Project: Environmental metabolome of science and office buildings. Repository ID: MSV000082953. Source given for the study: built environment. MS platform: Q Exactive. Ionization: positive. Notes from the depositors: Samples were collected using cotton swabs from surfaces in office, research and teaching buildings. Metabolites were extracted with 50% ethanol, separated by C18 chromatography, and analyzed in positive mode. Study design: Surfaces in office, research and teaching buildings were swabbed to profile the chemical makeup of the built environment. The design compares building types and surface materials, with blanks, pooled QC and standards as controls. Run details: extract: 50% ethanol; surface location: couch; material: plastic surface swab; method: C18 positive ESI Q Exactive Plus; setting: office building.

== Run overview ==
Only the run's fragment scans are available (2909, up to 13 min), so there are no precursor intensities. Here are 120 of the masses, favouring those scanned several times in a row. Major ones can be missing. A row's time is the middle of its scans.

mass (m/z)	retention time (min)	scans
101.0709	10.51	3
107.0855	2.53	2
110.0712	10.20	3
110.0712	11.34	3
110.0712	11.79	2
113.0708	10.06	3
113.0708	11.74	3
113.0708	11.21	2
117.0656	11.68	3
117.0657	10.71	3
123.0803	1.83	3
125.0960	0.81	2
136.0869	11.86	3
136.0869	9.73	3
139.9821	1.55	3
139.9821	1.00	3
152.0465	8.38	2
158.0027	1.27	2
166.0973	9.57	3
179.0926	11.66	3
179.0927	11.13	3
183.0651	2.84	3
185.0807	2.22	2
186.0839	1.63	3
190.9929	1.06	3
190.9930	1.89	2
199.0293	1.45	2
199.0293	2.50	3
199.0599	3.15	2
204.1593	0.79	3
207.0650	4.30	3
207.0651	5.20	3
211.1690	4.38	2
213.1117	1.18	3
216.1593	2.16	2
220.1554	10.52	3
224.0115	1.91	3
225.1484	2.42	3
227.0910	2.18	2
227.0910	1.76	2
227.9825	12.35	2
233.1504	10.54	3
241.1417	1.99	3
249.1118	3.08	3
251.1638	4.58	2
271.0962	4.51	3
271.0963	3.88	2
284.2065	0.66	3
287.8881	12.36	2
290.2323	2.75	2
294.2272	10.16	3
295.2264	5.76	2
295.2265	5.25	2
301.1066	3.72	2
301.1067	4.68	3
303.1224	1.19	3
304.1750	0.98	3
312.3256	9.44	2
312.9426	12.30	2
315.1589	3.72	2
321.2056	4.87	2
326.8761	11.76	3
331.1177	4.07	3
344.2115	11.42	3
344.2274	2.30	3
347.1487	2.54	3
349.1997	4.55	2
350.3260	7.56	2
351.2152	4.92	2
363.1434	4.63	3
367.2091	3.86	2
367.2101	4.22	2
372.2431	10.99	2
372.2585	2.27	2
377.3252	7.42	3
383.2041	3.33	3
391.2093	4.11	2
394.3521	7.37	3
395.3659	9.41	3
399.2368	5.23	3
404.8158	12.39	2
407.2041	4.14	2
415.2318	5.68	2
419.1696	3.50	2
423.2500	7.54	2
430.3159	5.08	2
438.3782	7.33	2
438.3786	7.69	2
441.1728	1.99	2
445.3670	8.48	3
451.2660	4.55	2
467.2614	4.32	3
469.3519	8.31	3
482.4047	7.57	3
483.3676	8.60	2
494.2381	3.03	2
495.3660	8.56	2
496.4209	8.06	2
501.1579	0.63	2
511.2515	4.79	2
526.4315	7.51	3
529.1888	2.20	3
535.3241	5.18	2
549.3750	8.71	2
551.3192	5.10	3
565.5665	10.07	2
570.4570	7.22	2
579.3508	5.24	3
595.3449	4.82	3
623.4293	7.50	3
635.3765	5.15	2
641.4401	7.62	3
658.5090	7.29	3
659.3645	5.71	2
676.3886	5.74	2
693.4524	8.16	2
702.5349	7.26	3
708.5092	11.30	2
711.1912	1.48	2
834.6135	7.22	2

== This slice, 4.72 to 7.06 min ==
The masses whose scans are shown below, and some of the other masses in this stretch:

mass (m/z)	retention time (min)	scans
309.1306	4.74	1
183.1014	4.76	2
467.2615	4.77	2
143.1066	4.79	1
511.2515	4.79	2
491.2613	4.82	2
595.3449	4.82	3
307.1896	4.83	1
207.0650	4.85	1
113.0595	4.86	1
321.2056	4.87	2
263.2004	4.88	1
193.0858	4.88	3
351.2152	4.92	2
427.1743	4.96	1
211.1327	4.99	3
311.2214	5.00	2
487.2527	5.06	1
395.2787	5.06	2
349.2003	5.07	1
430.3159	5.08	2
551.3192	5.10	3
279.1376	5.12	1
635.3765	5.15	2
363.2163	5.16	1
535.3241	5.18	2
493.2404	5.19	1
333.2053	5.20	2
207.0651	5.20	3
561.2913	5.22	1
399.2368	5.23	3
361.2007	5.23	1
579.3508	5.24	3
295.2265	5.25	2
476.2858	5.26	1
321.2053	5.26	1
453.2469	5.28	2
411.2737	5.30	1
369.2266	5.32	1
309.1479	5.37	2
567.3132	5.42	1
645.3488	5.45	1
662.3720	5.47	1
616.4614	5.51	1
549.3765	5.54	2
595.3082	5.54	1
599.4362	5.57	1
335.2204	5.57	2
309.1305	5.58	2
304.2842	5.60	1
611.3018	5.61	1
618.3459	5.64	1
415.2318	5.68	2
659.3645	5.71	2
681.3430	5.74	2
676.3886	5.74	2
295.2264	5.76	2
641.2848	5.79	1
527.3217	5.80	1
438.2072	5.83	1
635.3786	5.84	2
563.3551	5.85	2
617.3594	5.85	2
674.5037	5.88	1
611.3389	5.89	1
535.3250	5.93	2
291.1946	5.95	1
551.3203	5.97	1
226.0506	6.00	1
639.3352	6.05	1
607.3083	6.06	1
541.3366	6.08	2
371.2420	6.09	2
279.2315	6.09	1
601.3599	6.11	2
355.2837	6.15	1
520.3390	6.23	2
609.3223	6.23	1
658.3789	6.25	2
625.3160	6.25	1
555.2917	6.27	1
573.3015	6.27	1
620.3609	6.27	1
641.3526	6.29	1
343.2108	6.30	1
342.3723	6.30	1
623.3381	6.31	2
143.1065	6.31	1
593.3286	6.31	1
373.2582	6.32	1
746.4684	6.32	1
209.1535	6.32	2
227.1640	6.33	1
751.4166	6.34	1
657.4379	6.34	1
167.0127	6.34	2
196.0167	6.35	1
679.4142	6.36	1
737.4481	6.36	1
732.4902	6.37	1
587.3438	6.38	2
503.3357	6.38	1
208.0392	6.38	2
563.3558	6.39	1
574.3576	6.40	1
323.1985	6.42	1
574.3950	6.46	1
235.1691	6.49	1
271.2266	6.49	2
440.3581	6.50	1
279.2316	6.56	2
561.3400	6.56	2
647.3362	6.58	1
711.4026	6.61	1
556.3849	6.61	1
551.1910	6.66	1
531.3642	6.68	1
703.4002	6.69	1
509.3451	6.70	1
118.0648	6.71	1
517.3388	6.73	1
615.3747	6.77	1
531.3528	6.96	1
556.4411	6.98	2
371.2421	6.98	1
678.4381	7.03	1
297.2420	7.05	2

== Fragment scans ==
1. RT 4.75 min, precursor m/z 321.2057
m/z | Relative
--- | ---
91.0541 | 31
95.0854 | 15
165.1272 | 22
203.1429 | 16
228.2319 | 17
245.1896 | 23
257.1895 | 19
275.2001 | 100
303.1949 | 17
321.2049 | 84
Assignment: Ion C19H29O4+, likely [M+H]+ of C19H28O4; structure open. Confidence 0.87.
Chance of each structure for C19H28O4 [M+H]+: CC1(C(=O)O)CCCC2(C)C3CCC4(O)CC3(CCC12)CC4=O (0.08); Oryzalide A, CC1(C)C(=O)OC(O)C2(C)C1CCC13CC(CCC12)C1(C)OC31 (0.06); other (0.86)

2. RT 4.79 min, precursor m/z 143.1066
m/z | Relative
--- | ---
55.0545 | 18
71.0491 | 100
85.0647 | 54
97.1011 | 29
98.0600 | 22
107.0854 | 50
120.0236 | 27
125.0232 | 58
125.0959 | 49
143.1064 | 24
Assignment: Ion formula C8H15O2+; adduct and structure open. Confidence 1.00.

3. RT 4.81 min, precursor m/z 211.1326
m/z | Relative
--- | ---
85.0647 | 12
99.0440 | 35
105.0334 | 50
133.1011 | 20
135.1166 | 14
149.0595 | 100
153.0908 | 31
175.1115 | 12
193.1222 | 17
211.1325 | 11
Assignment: Ion formula C12H19O3+; adduct and structure open. Confidence 0.99.

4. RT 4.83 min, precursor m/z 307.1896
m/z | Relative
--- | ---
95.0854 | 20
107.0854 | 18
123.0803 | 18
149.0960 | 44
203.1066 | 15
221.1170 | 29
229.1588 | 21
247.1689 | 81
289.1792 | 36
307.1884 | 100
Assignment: Fragment formulas: 289.1792 C18H25O3+, 247.1689 C16H23O2+, 229.1588 C16H21O+, 221.1170 C13H17O3+, 149.0960 C10H13O+, 95.0854 C7H11+. Ion formula C18H27O4+; adduct and structure open. Confidence 0.98.

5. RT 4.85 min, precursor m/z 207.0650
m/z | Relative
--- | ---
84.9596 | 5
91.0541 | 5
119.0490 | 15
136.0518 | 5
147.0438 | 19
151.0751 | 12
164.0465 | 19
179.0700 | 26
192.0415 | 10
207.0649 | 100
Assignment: Ion C11H11O4+, likely [M+H]+ of C11H10O4; structure open. Confidence 0.97.

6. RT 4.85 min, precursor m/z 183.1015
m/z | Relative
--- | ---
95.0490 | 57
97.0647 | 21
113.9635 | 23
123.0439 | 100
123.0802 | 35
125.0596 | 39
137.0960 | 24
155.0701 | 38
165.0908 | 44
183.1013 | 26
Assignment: Ion formula C10H15O3+; adduct and structure open. Confidence 1.00.

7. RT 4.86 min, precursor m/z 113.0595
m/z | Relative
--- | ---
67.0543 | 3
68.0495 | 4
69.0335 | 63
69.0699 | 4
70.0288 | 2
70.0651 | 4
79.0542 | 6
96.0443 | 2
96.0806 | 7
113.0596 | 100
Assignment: Ion formula C6H9O2+; adduct and structure open. Possibly formed in the source. Confidence 1.00.

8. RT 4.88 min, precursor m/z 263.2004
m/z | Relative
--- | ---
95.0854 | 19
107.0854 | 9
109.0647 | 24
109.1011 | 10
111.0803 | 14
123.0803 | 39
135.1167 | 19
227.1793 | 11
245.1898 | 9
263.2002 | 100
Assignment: Ion C17H27O2+, likely [M+H]+ of C17H26O2; structure open. Confidence 0.77.
Chance of each structure for C17H26O2 [M+H]+: CC1(CO)CCCC2(C)C3CCC(=O)C=C3CCC12 (0.18); other (0.82)

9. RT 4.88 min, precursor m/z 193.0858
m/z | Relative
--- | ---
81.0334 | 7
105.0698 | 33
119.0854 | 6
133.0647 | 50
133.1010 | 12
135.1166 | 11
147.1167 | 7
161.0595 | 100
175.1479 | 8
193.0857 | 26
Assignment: Ion formula C11H13O3+; adduct and structure open. Confidence 1.00.

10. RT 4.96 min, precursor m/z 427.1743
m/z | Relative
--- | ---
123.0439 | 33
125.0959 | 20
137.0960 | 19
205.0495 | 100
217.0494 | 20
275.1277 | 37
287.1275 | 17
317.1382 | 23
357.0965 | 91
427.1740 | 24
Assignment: Best formula C24H26O7 as [M+H]+; not identified further.

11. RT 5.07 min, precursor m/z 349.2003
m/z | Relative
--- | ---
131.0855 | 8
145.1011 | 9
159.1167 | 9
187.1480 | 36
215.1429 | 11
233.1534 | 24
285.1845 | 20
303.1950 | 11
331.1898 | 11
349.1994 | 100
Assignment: Fragment formulas: 233.1534 C15H21O2+, 187.1480 C14H19+. Ion formula C20H29O5+; adduct and structure open. Confidence 1.00.

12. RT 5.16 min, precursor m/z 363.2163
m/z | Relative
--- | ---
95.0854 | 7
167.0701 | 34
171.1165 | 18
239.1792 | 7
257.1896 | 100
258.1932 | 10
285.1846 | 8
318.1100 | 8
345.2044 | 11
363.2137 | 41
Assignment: Fragments: 257.1896 C18H25O+, 171.1165 C13H15+, 167.0701 C9H11O3+. Ion formula C21H31O5+; adduct and structure open. Confidence 1.00.

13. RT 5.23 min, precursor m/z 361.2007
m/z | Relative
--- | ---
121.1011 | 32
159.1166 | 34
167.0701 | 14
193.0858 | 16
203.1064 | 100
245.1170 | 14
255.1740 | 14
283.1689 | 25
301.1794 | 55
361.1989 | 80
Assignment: Fragments: 301.1794 C19H25O3+, 203.1064 C13H15O2+. Ion formula C21H29O5+; adduct and structure open. Confidence 0.99.

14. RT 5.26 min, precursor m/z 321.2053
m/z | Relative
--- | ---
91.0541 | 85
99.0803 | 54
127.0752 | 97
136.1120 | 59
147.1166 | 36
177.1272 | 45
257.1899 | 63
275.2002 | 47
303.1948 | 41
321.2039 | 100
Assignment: Fragment formulas: 127.0752 C7H11O2+, 91.0541 C7H7+. Ion C19H29O4+, likely [M+H]+ of C19H28O4; structure open. Confidence 0.84.

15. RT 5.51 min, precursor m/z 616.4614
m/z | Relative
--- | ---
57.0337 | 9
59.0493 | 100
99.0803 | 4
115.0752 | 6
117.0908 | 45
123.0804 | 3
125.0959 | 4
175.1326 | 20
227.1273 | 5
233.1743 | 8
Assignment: Assigned product ions: 233.1743 C12H25O4+, 175.1326 C9H19O3+, 117.0908 C6H13O2+, 115.0752 C6H11O2+, 59.0493 C3H7O+, 57.0337 C3H5O+. Likely PPG (10), CC(O)COC(C)COC(C)COC(C)COC(C)COC(C)COC(C)COC(C)COC(C)COC(C)CO (C30H62O11, [M+NH4]+). Confidence 0.79. Likely class: Organooxygen compounds.
Chance of each structure for C30H62O11 [M+NH4]+: PPG (10), CC(O)COC(C)COC(C)COC(C)COC(C)COC(C)COC(C)COC(C)COC(C)COC(C)CO (0.79); CC(O)COC(C)COC(C)COC(C)COC(C)COCC(C)OCC(C)OCC(C)OCC(C)OCC(C)O (0.06); other (0.15)

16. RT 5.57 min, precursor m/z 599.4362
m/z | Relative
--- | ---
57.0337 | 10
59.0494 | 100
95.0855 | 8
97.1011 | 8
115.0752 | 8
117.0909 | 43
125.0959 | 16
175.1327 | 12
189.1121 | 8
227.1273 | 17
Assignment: Comes out with scan 15, and together they fit one molecule, C30H62O11, as [M+NH4]+ there and [M+H]+ here. [M+H]+ of C30H62O11; best candidate, uncertain: PPG (10), CC(O)COC(C)COC(C)COC(C)COC(C)COC(C)COC(C)COC(C)COC(C)COC(C)CO. Confidence 0.56. Likely class: Organooxygen compounds.
Chance of each structure for C30H62O11 [M+H]+: PPG (10), CC(O)COC(C)COC(C)COC(C)COC(C)COC(C)COC(C)COC(C)COC(C)COC(C)CO (0.56); other (0.44)

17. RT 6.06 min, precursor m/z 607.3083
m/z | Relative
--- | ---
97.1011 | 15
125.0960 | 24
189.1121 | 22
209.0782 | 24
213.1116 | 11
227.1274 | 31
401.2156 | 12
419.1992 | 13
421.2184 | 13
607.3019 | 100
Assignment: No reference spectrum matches. Candidate ion formulas, none certain: C30H48NaO11+ 0.25. By mass alone: 97.1011 C7H13+.

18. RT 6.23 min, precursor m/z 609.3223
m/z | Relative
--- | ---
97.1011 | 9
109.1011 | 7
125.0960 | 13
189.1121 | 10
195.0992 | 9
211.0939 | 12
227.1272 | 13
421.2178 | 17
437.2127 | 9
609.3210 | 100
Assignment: Tentative composition C30H50NaO11+. Another ion of the same compound would help confirm this. Confidence 0.89.

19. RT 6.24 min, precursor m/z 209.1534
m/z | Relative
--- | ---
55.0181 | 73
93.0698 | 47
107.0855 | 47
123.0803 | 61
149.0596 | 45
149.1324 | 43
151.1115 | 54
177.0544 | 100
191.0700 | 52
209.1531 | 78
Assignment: Fragments: 123.0803 C8H11O+, 55.0181 C3H3O+. Ion formula C13H21O2+; adduct and structure open. Confidence 1.00.

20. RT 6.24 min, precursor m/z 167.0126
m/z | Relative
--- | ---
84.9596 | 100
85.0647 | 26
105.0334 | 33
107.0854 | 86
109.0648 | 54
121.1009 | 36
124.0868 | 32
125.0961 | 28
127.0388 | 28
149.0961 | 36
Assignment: Likely calcium adduct ion: CaC5H7N2O2+. A better scan would help confirm this. Confidence 0.87.

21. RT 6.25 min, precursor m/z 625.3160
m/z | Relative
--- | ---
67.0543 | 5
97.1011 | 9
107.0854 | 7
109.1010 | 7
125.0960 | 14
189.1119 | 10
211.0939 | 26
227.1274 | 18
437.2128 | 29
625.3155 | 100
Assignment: Tentative composition C30H50NaO12+.

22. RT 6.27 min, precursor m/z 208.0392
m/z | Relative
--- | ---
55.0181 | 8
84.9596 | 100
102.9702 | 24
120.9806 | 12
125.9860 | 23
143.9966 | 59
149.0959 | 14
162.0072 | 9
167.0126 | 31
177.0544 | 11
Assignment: Likely calcium adduct ion: CaC7H10N3O2+. Confidence 0.63.

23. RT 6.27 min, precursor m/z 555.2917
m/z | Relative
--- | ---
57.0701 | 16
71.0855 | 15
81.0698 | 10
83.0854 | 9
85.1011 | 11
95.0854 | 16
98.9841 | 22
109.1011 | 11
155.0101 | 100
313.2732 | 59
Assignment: Probably LPI 16:0, C25H49O12P, as [M+H-H2O]+. Confidence 0.83.

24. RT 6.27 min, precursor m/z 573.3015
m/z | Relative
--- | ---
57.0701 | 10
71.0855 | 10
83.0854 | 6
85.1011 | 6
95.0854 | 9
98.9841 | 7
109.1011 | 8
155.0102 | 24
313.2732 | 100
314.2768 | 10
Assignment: Appears at about the same time as scan 23, and the two masses fit one molecule, C25H49O12P, as [M+H-H2O]+ there and [M+H]+ here. Probably LPI 16:0, C25H49O12P, as [M+H]+. Confidence 0.77.

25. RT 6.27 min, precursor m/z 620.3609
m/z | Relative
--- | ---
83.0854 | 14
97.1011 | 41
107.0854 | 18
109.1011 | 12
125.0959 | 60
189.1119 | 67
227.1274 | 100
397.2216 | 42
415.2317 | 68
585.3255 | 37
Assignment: Peaks explained: 415.2317 C21H35O8+, 227.1274 C12H19O4+. Tentative composition C30H54NO12+.

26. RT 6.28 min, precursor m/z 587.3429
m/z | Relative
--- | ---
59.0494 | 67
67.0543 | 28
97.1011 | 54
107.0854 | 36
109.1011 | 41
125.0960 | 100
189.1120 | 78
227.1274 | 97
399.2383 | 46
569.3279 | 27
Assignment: Assigned ions: 227.1274 C12H19O4+, 189.1120 C9H17O4+, 59.0494 C3H7O+. Tentative composition C30H51O11+.

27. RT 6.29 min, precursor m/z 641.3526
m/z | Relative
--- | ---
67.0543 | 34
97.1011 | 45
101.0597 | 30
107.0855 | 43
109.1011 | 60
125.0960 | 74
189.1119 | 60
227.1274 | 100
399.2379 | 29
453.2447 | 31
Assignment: Tentative composition C33H53O12+. Confidence 0.63.

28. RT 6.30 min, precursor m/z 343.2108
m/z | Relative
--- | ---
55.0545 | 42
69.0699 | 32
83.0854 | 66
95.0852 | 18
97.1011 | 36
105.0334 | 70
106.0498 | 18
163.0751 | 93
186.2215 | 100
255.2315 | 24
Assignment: Tentative composition C18H31O6+. This spectrum alone may not be enough to confirm it. Confidence 0.55.

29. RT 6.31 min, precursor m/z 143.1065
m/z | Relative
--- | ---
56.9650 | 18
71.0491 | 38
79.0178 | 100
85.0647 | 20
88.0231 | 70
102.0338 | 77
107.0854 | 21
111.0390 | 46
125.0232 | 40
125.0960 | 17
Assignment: Assigned ions: 107.0854 C8H11+, 71.0491 C4H7O+. Ion C8H15O2+, likely [M+H]+ of C8H14O2; structure open. Much of the strong signal is not assigned to this ion.

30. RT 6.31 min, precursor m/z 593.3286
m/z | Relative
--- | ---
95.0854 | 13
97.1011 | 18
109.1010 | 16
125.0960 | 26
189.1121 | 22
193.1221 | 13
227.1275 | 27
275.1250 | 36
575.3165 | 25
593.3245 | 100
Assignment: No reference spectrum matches. Candidate ion formulas, none certain: C30H50NaO10+ 0.38. By mass alone: 109.1010 C8H13+, 97.1011 C7H13+, 95.0854 C7H11+.

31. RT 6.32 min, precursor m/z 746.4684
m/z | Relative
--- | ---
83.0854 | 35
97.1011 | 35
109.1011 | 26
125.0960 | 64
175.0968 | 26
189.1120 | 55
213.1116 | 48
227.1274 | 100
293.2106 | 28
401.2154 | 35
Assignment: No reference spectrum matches. Candidate ion formulas, none certain: C38H68NO13+ 0.64. If C38H68NO13+: fragments: 227.1274 C12H19O4+, 189.1120 C9H17O4+.

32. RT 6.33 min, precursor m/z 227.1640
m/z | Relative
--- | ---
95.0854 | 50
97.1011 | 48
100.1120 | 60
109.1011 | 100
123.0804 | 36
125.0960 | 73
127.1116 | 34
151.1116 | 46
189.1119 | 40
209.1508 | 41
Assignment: Ion C13H23O3+, likely [M+H]+ of C13H22O3; structure open. Confidence 0.81.

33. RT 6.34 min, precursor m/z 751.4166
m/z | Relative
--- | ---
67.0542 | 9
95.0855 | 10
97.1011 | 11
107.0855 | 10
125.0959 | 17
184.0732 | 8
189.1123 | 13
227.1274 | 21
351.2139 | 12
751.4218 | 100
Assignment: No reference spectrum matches. Candidate ion formulas, none certain: C43H63N2O5S2+ 0.17. By mass alone: 107.0855 C8H11+, 97.1011 C7H13+, 95.0855 C7H11+, 67.0542 C5H7+.

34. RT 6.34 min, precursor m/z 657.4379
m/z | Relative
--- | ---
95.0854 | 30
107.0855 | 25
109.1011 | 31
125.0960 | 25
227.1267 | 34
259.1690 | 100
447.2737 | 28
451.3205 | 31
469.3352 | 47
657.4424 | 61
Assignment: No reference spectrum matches. Formula: undetermined. By mass alone: 109.1011 C8H13+, 107.0855 C8H11+, 95.0854 C7H11+.

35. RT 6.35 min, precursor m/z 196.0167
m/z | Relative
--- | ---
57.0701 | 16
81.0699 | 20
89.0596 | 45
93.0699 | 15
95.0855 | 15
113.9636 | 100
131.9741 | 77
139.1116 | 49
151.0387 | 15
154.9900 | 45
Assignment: Likely iron adduct ion: FeC6H10N3O+. A better scan would help confirm this. Confidence 0.72.

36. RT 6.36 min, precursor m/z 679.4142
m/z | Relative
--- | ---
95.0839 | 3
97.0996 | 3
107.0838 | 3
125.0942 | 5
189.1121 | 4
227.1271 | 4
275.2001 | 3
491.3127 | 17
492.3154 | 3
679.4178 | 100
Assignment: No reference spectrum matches. Formula: undetermined.

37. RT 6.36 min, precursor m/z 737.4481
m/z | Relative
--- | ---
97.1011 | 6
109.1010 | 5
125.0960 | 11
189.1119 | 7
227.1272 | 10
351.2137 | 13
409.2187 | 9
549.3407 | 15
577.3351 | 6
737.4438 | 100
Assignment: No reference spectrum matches. Formula: undetermined. By mass alone: 109.1010 C8H13+, 97.1011 C7H13+.

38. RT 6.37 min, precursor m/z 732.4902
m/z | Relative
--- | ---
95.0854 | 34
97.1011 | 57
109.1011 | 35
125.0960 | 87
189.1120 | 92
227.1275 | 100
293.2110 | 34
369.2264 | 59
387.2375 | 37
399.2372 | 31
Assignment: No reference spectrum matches. Candidate ion formulas, none certain: C38H70NO12+ 0.19. By mass alone: 109.1011 C8H13+, 97.1011 C7H13+, 95.0854 C7H11+.

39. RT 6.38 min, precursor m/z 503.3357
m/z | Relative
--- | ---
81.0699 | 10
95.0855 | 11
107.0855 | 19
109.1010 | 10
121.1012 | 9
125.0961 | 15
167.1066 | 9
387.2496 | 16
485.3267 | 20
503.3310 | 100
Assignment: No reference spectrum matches. Formula: undetermined. By mass alone: 167.1066 C10H15O2+, 109.1010 C8H13+, 107.0855 C8H11+, 95.0855 C7H11+, 81.0699 C6H9+.

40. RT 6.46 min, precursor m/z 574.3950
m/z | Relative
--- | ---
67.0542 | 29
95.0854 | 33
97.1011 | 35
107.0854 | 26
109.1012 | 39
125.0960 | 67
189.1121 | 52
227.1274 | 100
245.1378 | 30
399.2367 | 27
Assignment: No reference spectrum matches. Candidate ion formulas, none certain: C30H56NO9+ 0.65. If C30H56NO9+: fragments: 227.1274 C12H19O4+, 189.1121 C9H17O4+, 109.1012 C8H13+.

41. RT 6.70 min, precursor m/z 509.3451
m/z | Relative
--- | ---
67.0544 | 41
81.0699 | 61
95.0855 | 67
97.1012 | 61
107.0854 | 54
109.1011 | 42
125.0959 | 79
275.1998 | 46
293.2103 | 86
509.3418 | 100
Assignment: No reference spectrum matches. Formula: undetermined. By mass alone: 109.1011 C8H13+, 107.0854 C8H11+, 97.1012 C7H13+, 95.0855 C7H11+, 81.0699 C6H9+.

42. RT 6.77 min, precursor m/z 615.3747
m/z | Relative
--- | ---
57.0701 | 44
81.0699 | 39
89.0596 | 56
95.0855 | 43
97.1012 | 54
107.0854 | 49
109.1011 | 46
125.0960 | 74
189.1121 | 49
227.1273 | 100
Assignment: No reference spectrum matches. Candidate ion formulas, none certain: C33H51N4O7+ 0.30; C32H55O11+ 0.16. By mass alone: 109.1011 C8H13+, 107.0854 C8H11+, 97.1012 C7H13+, 89.0596 C4H9O2+, 57.0701 C4H9+.

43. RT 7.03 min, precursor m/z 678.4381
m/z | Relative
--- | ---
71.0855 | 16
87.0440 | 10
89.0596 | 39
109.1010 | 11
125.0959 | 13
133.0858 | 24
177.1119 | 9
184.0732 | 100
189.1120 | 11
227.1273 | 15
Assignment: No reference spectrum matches. Formula: undetermined. By mass alone: 133.0858 C6H13O3+, 109.1010 C8H13+, 89.0596 C4H9O2+, 87.0440 C4H7O2+, 71.0855 C5H11+.

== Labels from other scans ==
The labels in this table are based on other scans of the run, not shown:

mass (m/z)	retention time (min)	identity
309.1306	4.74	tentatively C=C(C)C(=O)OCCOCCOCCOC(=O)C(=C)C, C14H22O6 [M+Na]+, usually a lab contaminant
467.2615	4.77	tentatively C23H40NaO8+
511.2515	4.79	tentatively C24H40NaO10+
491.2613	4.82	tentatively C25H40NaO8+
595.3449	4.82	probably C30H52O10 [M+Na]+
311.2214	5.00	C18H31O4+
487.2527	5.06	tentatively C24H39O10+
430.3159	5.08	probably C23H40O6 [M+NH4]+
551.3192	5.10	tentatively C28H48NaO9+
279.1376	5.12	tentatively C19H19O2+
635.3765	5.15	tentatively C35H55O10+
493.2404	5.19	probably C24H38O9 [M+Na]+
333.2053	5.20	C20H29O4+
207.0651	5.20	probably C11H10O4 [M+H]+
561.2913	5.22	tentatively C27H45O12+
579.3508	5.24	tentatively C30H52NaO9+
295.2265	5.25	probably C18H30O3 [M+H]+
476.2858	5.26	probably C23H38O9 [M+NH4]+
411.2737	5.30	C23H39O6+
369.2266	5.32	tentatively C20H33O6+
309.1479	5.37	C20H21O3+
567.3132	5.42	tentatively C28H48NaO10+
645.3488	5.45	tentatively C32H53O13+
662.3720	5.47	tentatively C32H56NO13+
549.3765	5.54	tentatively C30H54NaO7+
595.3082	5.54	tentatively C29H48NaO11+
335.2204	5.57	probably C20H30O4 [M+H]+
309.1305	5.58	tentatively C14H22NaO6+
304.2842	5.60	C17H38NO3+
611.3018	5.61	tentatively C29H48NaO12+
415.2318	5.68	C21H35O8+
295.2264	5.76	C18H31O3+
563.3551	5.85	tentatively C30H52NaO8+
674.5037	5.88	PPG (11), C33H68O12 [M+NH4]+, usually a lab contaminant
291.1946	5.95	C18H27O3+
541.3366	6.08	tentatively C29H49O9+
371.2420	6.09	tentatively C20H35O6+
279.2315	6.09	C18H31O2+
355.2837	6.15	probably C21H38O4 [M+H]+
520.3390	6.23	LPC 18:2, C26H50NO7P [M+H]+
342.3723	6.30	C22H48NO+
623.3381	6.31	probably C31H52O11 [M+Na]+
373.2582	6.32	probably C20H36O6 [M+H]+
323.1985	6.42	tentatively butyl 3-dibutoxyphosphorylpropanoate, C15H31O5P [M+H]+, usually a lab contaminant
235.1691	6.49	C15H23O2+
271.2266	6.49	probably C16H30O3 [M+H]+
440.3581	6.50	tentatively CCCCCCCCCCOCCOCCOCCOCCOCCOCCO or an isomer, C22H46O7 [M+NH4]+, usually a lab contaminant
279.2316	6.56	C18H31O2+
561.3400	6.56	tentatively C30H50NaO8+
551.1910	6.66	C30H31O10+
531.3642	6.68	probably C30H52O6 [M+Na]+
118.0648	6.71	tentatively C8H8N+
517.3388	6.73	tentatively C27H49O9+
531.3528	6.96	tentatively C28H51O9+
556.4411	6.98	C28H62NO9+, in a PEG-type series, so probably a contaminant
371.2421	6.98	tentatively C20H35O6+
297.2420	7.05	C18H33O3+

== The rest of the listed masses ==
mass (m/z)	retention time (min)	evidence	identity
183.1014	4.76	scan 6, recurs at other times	C10H15O3+ (perhaps background, or a peak's tail)
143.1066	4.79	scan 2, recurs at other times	C8H15O2+ (perhaps background, or a peak's tail)
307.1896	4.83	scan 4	C18H27O4+
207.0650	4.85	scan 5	probably C11H10O4 [M+H]+
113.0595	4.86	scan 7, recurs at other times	C6H9O2+ (perhaps background, or a peak's tail)
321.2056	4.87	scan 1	probably C19H28O4 [M+H]+
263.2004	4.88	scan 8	probably C17H26O2 [M+H]+
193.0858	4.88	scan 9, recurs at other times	C11H13O3+ (perhaps background, or a peak's tail)
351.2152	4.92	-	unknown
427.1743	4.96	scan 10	probably C24H26O7 [M+H]+
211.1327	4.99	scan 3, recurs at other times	C12H19O3+ (perhaps background, or a peak's tail)
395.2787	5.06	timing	probably [M+H-H2O]+ of the molecule that gives 430.3159 (C23H40O6)
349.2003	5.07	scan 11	C20H29O5+
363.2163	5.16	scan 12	C21H31O5+
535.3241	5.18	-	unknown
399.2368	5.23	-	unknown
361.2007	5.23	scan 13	C21H29O5+
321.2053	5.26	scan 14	probably C19H28O4 [M+H]+
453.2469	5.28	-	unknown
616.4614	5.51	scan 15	likely PPG (10), C30H62O11 [M+NH4]+, usually a lab contaminant
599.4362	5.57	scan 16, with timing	probably [M+H]+ of the molecule that gives 616.4614 (likely PPG (10)), usually a lab contaminant
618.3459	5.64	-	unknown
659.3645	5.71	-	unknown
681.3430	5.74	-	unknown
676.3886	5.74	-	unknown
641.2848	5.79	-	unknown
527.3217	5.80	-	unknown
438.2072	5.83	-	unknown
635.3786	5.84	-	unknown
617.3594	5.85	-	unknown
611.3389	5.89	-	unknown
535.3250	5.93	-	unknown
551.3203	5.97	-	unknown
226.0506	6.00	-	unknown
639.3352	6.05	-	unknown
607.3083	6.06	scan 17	unknown
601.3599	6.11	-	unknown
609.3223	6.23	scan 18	tentatively C30H50NaO11+
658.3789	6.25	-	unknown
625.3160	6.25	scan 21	tentatively C30H50NaO12+
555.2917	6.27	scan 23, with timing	probably [M+H-H2O]+ of the molecule that gives 573.3015 (likely LPI 16:0)
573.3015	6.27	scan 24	likely LPI 16:0, C25H49O12P [M+H]+
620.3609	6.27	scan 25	tentatively C30H54NO12+
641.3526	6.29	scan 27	tentatively C33H53O12+
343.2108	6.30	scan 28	tentatively C18H31O6+
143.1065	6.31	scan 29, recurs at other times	probably C8H14O2 [M+H]+ (the spectrum may be mixed) (perhaps background, or a peak's tail)
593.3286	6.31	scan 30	unknown
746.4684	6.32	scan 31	unknown
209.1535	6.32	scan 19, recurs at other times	C13H21O2+ (perhaps background, or a peak's tail)
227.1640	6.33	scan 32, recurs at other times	probably C13H22O3 [M+H]+ (perhaps background, or a peak's tail)
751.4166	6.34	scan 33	unknown
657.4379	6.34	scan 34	unknown
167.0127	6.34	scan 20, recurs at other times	probably a calcium adduct ion (perhaps background, or a peak's tail)
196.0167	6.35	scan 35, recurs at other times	probably an iron adduct ion (perhaps background, or a peak's tail)
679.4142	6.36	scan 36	unknown
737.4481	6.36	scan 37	unknown
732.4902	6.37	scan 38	unknown
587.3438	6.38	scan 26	tentatively C30H51O11+
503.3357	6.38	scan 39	unknown
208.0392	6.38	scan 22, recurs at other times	probably a calcium adduct ion (perhaps background, or a peak's tail)
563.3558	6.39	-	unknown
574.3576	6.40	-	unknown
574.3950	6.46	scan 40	unknown
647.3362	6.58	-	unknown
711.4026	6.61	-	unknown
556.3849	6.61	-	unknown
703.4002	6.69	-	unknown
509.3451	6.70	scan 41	unknown
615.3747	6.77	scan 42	unknown
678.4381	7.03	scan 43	unknown

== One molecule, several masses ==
- At 5.08 min, 2 masses probably come from one molecule, C23H40O6: 430.3159 [M+NH4]+ and 395.2787 [M+H-H2O]+.
- At 5.51 min, 2 masses probably come from one molecule, likely PPG (10) (C30H62O11), usually a lab contaminant: 616.4614 [M+NH4]+ and 599.4362 [M+H]+.
- At 6.27 min, 2 masses probably come from one molecule, likely LPI 16:0 (C25H49O12P): 573.3015 [M+H]+ and 555.2917 [M+H-H2O]+.